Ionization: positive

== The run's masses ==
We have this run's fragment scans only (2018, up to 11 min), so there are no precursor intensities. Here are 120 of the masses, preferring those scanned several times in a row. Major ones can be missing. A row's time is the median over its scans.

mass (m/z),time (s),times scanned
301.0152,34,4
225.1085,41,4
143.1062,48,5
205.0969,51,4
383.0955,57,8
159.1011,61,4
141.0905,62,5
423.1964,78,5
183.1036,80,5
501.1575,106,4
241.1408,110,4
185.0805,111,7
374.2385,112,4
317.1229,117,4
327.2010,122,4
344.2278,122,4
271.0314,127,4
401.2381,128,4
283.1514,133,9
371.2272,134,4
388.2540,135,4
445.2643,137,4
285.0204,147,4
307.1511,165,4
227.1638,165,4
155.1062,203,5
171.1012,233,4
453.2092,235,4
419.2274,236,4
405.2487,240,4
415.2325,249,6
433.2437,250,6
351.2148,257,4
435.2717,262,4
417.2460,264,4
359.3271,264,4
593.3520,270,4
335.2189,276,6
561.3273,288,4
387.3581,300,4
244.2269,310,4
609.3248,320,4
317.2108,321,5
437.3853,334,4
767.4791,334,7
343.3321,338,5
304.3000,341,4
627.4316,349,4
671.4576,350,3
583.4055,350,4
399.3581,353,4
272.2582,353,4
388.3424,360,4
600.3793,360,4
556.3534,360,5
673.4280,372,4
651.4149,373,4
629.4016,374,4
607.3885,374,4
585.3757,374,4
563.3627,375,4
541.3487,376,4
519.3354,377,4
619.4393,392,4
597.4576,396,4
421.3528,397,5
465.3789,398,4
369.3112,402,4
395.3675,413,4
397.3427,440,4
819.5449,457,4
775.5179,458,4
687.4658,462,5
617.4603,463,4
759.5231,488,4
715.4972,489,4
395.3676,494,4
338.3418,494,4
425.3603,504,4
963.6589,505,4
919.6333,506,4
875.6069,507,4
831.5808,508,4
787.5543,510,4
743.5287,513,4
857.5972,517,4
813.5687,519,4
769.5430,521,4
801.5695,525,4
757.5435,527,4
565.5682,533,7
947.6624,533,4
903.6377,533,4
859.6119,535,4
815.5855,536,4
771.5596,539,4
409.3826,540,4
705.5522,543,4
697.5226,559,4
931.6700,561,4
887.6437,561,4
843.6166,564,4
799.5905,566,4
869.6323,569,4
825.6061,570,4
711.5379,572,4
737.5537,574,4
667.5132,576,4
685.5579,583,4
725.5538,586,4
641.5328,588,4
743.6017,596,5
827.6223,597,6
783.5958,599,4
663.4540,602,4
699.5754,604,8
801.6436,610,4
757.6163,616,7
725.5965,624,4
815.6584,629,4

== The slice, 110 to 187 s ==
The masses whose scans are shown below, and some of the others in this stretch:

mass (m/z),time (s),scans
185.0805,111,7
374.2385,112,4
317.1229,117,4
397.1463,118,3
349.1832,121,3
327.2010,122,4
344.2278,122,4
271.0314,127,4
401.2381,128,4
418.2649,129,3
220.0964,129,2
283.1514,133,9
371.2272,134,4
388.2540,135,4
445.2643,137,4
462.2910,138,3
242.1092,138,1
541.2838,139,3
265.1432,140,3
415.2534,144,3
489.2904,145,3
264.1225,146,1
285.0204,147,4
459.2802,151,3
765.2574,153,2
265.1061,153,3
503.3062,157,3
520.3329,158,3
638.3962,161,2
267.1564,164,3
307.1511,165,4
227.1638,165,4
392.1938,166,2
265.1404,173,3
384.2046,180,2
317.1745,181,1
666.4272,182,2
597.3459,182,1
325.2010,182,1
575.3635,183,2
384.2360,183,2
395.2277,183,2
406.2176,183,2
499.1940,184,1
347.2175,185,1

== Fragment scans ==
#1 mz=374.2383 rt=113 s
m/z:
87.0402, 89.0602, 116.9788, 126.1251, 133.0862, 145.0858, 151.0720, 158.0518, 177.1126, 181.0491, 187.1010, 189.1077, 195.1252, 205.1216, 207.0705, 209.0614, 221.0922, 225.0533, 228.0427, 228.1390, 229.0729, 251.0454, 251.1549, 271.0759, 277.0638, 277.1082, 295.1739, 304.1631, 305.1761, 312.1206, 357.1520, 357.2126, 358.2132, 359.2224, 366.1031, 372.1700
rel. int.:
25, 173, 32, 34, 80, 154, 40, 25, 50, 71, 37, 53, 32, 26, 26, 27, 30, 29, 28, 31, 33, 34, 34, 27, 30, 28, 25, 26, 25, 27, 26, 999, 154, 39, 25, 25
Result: Ion formula probably C15H36NO9+. The call may need more than this one scan.

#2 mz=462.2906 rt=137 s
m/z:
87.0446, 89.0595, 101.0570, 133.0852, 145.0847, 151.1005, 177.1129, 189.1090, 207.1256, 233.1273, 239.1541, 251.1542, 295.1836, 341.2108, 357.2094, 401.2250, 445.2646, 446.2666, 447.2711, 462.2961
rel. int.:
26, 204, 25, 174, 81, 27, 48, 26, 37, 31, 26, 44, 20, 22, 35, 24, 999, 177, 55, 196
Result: C19H44NO11+; most likely C19H40O11 as [M+NH4]+. No structure assigned. Estimated probability 0.95. Class: Glycerolipids.
Assigned peaks: 445.2646 C19H41O11+; 145.0847 C7H13O3+; 133.0852 C6H13O3+; 89.0595 C4H9O2+
Possible structures for C19H40O11 [M+NH4]+ (probability): OCCOCCOCCOCCOCCOCC(O)COCCOCCOCCO (in silico) 0.06; OCCOCCOCCOCCOCC(O)COCCOCCOCCOCCO (in silico) 0.04; not listed 0.90

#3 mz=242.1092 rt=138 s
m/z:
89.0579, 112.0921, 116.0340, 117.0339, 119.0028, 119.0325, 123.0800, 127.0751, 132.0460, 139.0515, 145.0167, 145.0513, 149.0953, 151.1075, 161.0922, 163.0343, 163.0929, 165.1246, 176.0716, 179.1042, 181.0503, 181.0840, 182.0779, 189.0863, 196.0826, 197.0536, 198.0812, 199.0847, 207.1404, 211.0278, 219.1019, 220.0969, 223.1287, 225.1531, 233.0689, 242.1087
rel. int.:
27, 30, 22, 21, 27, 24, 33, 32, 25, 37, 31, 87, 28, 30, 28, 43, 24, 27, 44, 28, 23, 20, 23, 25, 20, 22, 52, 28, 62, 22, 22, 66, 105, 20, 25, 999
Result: Low-mass fragments fit 151.1075 C5H15N2O3+, 116.0340 C4H6NO3+.

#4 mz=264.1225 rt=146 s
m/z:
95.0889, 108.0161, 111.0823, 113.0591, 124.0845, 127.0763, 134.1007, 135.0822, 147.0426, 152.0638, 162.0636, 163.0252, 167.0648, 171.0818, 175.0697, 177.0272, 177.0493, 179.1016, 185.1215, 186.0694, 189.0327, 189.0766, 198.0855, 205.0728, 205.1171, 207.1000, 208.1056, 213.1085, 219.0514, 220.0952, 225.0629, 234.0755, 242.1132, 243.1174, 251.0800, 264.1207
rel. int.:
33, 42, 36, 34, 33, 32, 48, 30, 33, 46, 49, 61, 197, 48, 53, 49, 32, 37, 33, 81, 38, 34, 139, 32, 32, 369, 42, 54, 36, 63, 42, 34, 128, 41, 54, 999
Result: Ion formula probably C14H18NO4+.

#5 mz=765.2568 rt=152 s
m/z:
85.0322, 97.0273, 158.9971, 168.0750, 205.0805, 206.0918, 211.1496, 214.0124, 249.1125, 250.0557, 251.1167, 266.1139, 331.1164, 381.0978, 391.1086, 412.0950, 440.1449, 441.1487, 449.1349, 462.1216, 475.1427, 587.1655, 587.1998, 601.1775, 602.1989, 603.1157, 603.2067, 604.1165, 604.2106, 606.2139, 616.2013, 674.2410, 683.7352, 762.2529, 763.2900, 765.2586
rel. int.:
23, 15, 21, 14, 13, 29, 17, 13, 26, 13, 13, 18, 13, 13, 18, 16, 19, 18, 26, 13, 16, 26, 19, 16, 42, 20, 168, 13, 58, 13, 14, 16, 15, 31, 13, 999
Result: Eleutheroside E, COc1cc(C2OCC3C(c4cc(OC)c(OC5OC(CO)C(O)C(O)C5O)c(OC)c4)OCC23)cc(OC)c1OC1OC(CO)C(O)C(O)C1O or a close isomer (C34H46O18, [M+Na]+). Estimated probability 1.00. Class: Lignan glycosides.
Assigned peaks: 765.2586 precursor; 441.1487 C22H26NaO8+; 440.1449 C24H24O8+•; 381.0978 C12H22NaO12+; 331.1164 C18H19O6+; 266.1139 C14H18O5+•; 97.0273 C5H5O2+
Possible structures for C34H46O18 [M+Na]+ (probability): Eleutheroside E, COc1cc(C2OCC3C(c4cc(OC)c(OC5OC(CO)C(O)C(O)C5O)c(OC)c4)OCC23)cc(OC)c1OC1OC(CO)C(O)C(O)C1O 0.35; COc1cc(C2OCC3C(c4cc(OC)c(OC5OC(OC)C(O)C(O)C5O)c(OC)c4)OCC23)cc(OC)c1OC1OC(CO)C(O)C(O)C1O 0.14; COc1cc(C2OCC3C(c4cc(OC)c(OC5OC(CO)C(O)C(O)C5O)c(OC)c4)OCC23)cc(CO)c1OC1OC(CO)C(O)C(O)C1O 0.08; COc1cc(C2OCC3C(c4ccc(OC)c(OC5OC(CO)C(O)C(O)C5O)c4OC)OCC23)cc(OC)c1OC1OC(CO)C(O)C(O)C1O 0.05; not listed 0.38

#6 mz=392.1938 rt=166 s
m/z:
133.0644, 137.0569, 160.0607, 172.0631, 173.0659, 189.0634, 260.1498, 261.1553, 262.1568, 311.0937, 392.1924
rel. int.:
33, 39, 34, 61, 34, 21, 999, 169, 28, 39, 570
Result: C18H26N5O5+; most likely C18H25N5O5 as [M+H]+. No structure assigned. Estimated probability 0.95. Class: Purine nucleosides.
Assigned peaks: 392.1924 precursor; 260.1498 C13H18N5O+
Possible structures for C18H25N5O5 [M+H]+ (probability): CCCCCC(O)c1cnc2c3ncn(C4OC(CO)C(O)C4O)c3ncn12 (in silico) 0.19; CCCCCC(O)C#Cc1nc(N)c2ncn(C3OC(CO)C(O)C3O)c2n1 0.12; not listed 0.69

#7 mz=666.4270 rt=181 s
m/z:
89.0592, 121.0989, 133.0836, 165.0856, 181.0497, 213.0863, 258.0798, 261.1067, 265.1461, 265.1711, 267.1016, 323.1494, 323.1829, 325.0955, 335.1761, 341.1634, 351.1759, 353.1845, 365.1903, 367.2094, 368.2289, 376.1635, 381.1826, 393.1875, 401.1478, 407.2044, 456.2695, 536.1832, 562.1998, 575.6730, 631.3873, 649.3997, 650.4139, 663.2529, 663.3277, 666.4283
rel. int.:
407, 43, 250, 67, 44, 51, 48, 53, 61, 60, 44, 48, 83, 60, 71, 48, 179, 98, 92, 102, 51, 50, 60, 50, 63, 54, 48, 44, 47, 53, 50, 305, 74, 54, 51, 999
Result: Ion formula probably C29H64NO15+. This scan alone may not settle the call.

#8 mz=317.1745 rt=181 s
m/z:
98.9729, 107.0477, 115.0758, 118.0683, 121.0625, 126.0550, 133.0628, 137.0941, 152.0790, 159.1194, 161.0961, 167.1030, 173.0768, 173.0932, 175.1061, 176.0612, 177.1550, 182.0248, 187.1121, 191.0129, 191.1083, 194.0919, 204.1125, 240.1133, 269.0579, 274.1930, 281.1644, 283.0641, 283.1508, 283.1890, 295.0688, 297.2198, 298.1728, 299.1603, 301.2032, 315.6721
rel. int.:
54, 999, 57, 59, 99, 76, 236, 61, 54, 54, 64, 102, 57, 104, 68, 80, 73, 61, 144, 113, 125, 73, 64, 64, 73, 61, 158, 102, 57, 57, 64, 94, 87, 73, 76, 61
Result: Ion formula probably C19H25O4+.

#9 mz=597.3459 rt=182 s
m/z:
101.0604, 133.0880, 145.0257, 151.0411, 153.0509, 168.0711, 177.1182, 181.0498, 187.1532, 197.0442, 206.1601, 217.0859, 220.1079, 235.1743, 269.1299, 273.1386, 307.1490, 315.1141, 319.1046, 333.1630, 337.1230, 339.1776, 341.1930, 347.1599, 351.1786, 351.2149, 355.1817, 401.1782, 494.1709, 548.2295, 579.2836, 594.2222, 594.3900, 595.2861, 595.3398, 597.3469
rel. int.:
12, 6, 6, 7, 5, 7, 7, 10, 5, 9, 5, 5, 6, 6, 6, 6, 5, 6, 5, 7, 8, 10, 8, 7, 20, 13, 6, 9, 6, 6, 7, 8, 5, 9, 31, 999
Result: Ion formula probably C26H54NaO13+. This ion alone may not settle the call.

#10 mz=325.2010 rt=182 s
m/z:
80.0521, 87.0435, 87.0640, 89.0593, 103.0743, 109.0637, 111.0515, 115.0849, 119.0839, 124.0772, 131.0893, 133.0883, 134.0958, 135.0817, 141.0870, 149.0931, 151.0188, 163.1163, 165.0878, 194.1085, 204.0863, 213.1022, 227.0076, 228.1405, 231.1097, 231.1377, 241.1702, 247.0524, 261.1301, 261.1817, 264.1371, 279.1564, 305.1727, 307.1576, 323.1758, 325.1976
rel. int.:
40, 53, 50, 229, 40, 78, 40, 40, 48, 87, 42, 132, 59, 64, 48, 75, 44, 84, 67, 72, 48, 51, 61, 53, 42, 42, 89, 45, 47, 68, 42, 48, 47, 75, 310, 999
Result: Low-mass fragments fit 134.0958 C9H12N+, 89.0593 C4H9O2+, 87.0435 C4H7O2+. Possible markers: 89.0593 (polyethylene glycol unit).

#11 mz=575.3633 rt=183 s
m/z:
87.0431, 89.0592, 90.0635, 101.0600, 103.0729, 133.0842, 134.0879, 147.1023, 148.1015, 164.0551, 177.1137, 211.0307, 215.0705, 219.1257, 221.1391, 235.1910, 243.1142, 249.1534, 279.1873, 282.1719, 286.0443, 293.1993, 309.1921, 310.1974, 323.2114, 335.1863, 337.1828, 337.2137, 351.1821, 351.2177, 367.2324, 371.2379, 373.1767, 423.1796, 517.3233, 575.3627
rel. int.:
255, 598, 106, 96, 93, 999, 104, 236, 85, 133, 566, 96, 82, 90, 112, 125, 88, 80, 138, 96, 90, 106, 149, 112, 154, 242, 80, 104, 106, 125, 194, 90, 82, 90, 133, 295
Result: Ion formula probably C26H55O13+. This scan alone may not settle the call.

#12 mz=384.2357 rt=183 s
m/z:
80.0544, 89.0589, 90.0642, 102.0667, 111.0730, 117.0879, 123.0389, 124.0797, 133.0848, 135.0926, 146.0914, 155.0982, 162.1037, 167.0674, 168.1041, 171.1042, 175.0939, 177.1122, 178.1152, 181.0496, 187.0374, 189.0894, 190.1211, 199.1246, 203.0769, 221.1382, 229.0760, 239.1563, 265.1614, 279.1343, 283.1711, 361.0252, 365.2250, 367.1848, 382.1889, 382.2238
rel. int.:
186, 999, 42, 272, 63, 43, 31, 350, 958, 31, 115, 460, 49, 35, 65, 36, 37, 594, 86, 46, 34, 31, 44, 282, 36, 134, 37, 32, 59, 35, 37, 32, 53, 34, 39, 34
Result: Ion formula probably C20H34NO6+. This scan alone may not settle the call. Estimated probability 0.86.
Assigned peaks: 221.1382 C10H21O5+; 190.1211 C12H16NO+; 181.0496 C9H9O4+; 177.1122 C8H17O4+; 133.0848 C6H13O3+; 89.0589 C4H9O2+

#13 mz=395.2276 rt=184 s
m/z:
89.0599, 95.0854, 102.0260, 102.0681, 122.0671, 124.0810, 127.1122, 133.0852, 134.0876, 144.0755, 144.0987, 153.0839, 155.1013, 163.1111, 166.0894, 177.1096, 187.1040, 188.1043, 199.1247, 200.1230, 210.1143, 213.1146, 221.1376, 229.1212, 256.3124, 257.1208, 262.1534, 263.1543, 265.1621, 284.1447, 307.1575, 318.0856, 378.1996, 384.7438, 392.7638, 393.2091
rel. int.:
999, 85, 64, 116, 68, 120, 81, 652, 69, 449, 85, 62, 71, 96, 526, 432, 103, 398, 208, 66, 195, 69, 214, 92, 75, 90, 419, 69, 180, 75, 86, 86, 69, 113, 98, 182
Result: Low-mass fragments fit 163.1111 C11H15O+, 95.0854 C7H11+, 89.0599 C4H9O2+. Possible markers: 89.0599 (polyethylene glycol unit).

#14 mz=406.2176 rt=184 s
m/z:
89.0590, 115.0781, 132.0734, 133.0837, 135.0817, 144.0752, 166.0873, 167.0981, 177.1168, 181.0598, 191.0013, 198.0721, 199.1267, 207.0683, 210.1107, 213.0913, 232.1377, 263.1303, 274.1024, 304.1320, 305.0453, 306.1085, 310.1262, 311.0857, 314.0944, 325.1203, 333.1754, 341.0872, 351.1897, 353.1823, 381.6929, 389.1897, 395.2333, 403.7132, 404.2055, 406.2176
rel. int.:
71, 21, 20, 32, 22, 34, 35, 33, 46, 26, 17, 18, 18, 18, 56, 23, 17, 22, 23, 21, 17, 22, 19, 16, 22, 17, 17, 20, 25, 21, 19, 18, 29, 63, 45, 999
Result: Ion formula probably C20H33NNaO6+. This ion alone may not settle the call.

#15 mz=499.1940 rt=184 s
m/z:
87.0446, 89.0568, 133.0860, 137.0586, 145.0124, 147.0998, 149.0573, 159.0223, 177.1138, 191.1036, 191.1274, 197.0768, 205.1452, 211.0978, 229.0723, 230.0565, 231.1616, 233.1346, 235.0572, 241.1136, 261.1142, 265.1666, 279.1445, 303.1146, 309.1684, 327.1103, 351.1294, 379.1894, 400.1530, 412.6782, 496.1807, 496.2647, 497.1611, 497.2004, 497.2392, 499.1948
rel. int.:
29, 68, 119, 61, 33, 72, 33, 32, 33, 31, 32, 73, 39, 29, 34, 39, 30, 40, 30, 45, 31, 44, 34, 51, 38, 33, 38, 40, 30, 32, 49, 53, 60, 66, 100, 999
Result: Ion formula probably C25H32NaO9+. This scan alone may not settle the call.

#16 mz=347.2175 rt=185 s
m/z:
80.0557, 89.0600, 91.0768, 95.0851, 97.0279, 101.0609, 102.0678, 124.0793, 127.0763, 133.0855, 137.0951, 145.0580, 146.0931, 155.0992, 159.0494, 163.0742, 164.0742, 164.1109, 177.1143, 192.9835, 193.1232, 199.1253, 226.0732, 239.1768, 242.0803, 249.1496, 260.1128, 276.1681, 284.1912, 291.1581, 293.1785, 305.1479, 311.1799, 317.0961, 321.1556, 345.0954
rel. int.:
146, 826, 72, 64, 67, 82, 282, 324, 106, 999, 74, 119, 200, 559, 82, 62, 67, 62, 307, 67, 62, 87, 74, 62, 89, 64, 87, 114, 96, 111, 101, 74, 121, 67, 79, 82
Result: Ion formula probably C16H31N2O6+. Estimated probability 0.68.
Assigned peaks: 260.1128 C11H18NO6+; 177.1143 C11H15NO+•; 163.0742 C10H11O2+; 137.0951 C9H13O+; 133.0855 C6H13O3+; 97.0279 C5H5O2+; 95.0851 C7H11+; 89.0600 C4H9O2+

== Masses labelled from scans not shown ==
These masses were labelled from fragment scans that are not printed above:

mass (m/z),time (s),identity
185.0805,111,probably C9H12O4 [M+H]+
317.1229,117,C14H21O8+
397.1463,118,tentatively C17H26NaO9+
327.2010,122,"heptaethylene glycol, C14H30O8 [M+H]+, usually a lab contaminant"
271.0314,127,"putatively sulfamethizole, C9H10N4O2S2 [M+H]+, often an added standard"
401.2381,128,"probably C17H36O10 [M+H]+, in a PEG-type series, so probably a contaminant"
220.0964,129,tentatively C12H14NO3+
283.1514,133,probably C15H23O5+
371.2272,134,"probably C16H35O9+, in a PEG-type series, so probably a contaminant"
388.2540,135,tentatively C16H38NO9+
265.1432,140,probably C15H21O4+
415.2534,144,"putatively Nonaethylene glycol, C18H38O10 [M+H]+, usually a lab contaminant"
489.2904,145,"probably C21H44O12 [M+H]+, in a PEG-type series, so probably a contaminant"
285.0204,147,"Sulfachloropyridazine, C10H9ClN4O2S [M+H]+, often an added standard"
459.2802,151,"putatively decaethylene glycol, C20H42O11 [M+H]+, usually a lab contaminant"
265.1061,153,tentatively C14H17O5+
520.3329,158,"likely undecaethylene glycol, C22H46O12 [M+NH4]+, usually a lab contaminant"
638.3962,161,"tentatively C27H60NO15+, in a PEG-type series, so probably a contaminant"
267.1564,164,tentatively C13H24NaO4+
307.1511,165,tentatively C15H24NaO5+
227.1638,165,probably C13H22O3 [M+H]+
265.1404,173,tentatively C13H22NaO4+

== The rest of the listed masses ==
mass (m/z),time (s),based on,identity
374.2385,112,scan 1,"tentatively C15H36NO9+, in a PEG-type series, so probably a contaminant"
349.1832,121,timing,"probably [M+Na]+ of the molecule that gives 327.2010 (heptaethylene glycol), usually a lab contaminant"
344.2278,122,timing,"probably [M+NH4]+ of the molecule that gives 327.2010 (heptaethylene glycol), usually a lab contaminant"
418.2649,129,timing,"probably [M+NH4]+ of the molecule that gives 401.2381 (C17H36O10), in a PEG-type series, so probably a contaminant"
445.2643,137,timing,"probably [M+H]+ of the molecule that gives 462.2910 (C19H40O11), in a PEG-type series, so probably a contaminant"
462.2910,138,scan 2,"probably C19H40O11 [M+NH4]+, in a PEG-type series, so probably a contaminant"
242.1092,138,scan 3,unknown
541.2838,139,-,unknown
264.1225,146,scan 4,tentatively C14H18NO4+
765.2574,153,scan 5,"Eleutheroside E or an isomer, C34H46O18 [M+Na]+"
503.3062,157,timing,"probably [M+H]+ of the molecule that gives 520.3329 (likely undecaethylene glycol), usually a lab contaminant"
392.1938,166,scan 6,probably C18H25N5O5 [M+H]+
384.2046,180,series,"likely a PEG-type polymer or detergent, in a series with steps of C2H4O"
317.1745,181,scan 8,tentatively C19H25O4+
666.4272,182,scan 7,tentatively C29H64NO15+
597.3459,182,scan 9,tentatively C26H54NaO13+
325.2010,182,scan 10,unknown
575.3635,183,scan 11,tentatively C26H55O13+
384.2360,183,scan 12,"tentatively C20H34NO6+, in a PEG-type series, so probably a contaminant"
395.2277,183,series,"likely a PEG-type polymer or detergent, in a series with steps of C2H4O"
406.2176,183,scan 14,"tentatively C20H33NNaO6+, in a PEG-type series, so probably a contaminant"
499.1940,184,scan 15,tentatively C25H32NaO9+
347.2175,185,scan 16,tentatively C16H31N2O6+

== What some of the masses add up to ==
- At 122 s, 3 masses probably come from one molecule, heptaethylene glycol (C14H30O8), usually a lab contaminant: 327.2010 [M+H]+, 349.1832 [M+Na]+ and 344.2278 [M+NH4]+.
- At 128 s, 2 masses probably come from one molecule, C17H36O10, in a PEG-type series, so probably a contaminant: 401.2381 [M+H]+ and 418.2649 [M+NH4]+.
- At 138 s, 2 masses probably come from one molecule, C19H40O11, in a PEG-type series, so probably a contaminant: 462.2910 [M+NH4]+ and 445.2643 [M+H]+.
- At 158 s, 2 masses probably come from one molecule, likely undecaethylene glycol (C22H46O12), usually a lab contaminant: 520.3329 [M+NH4]+ and 503.3062 [M+H]+.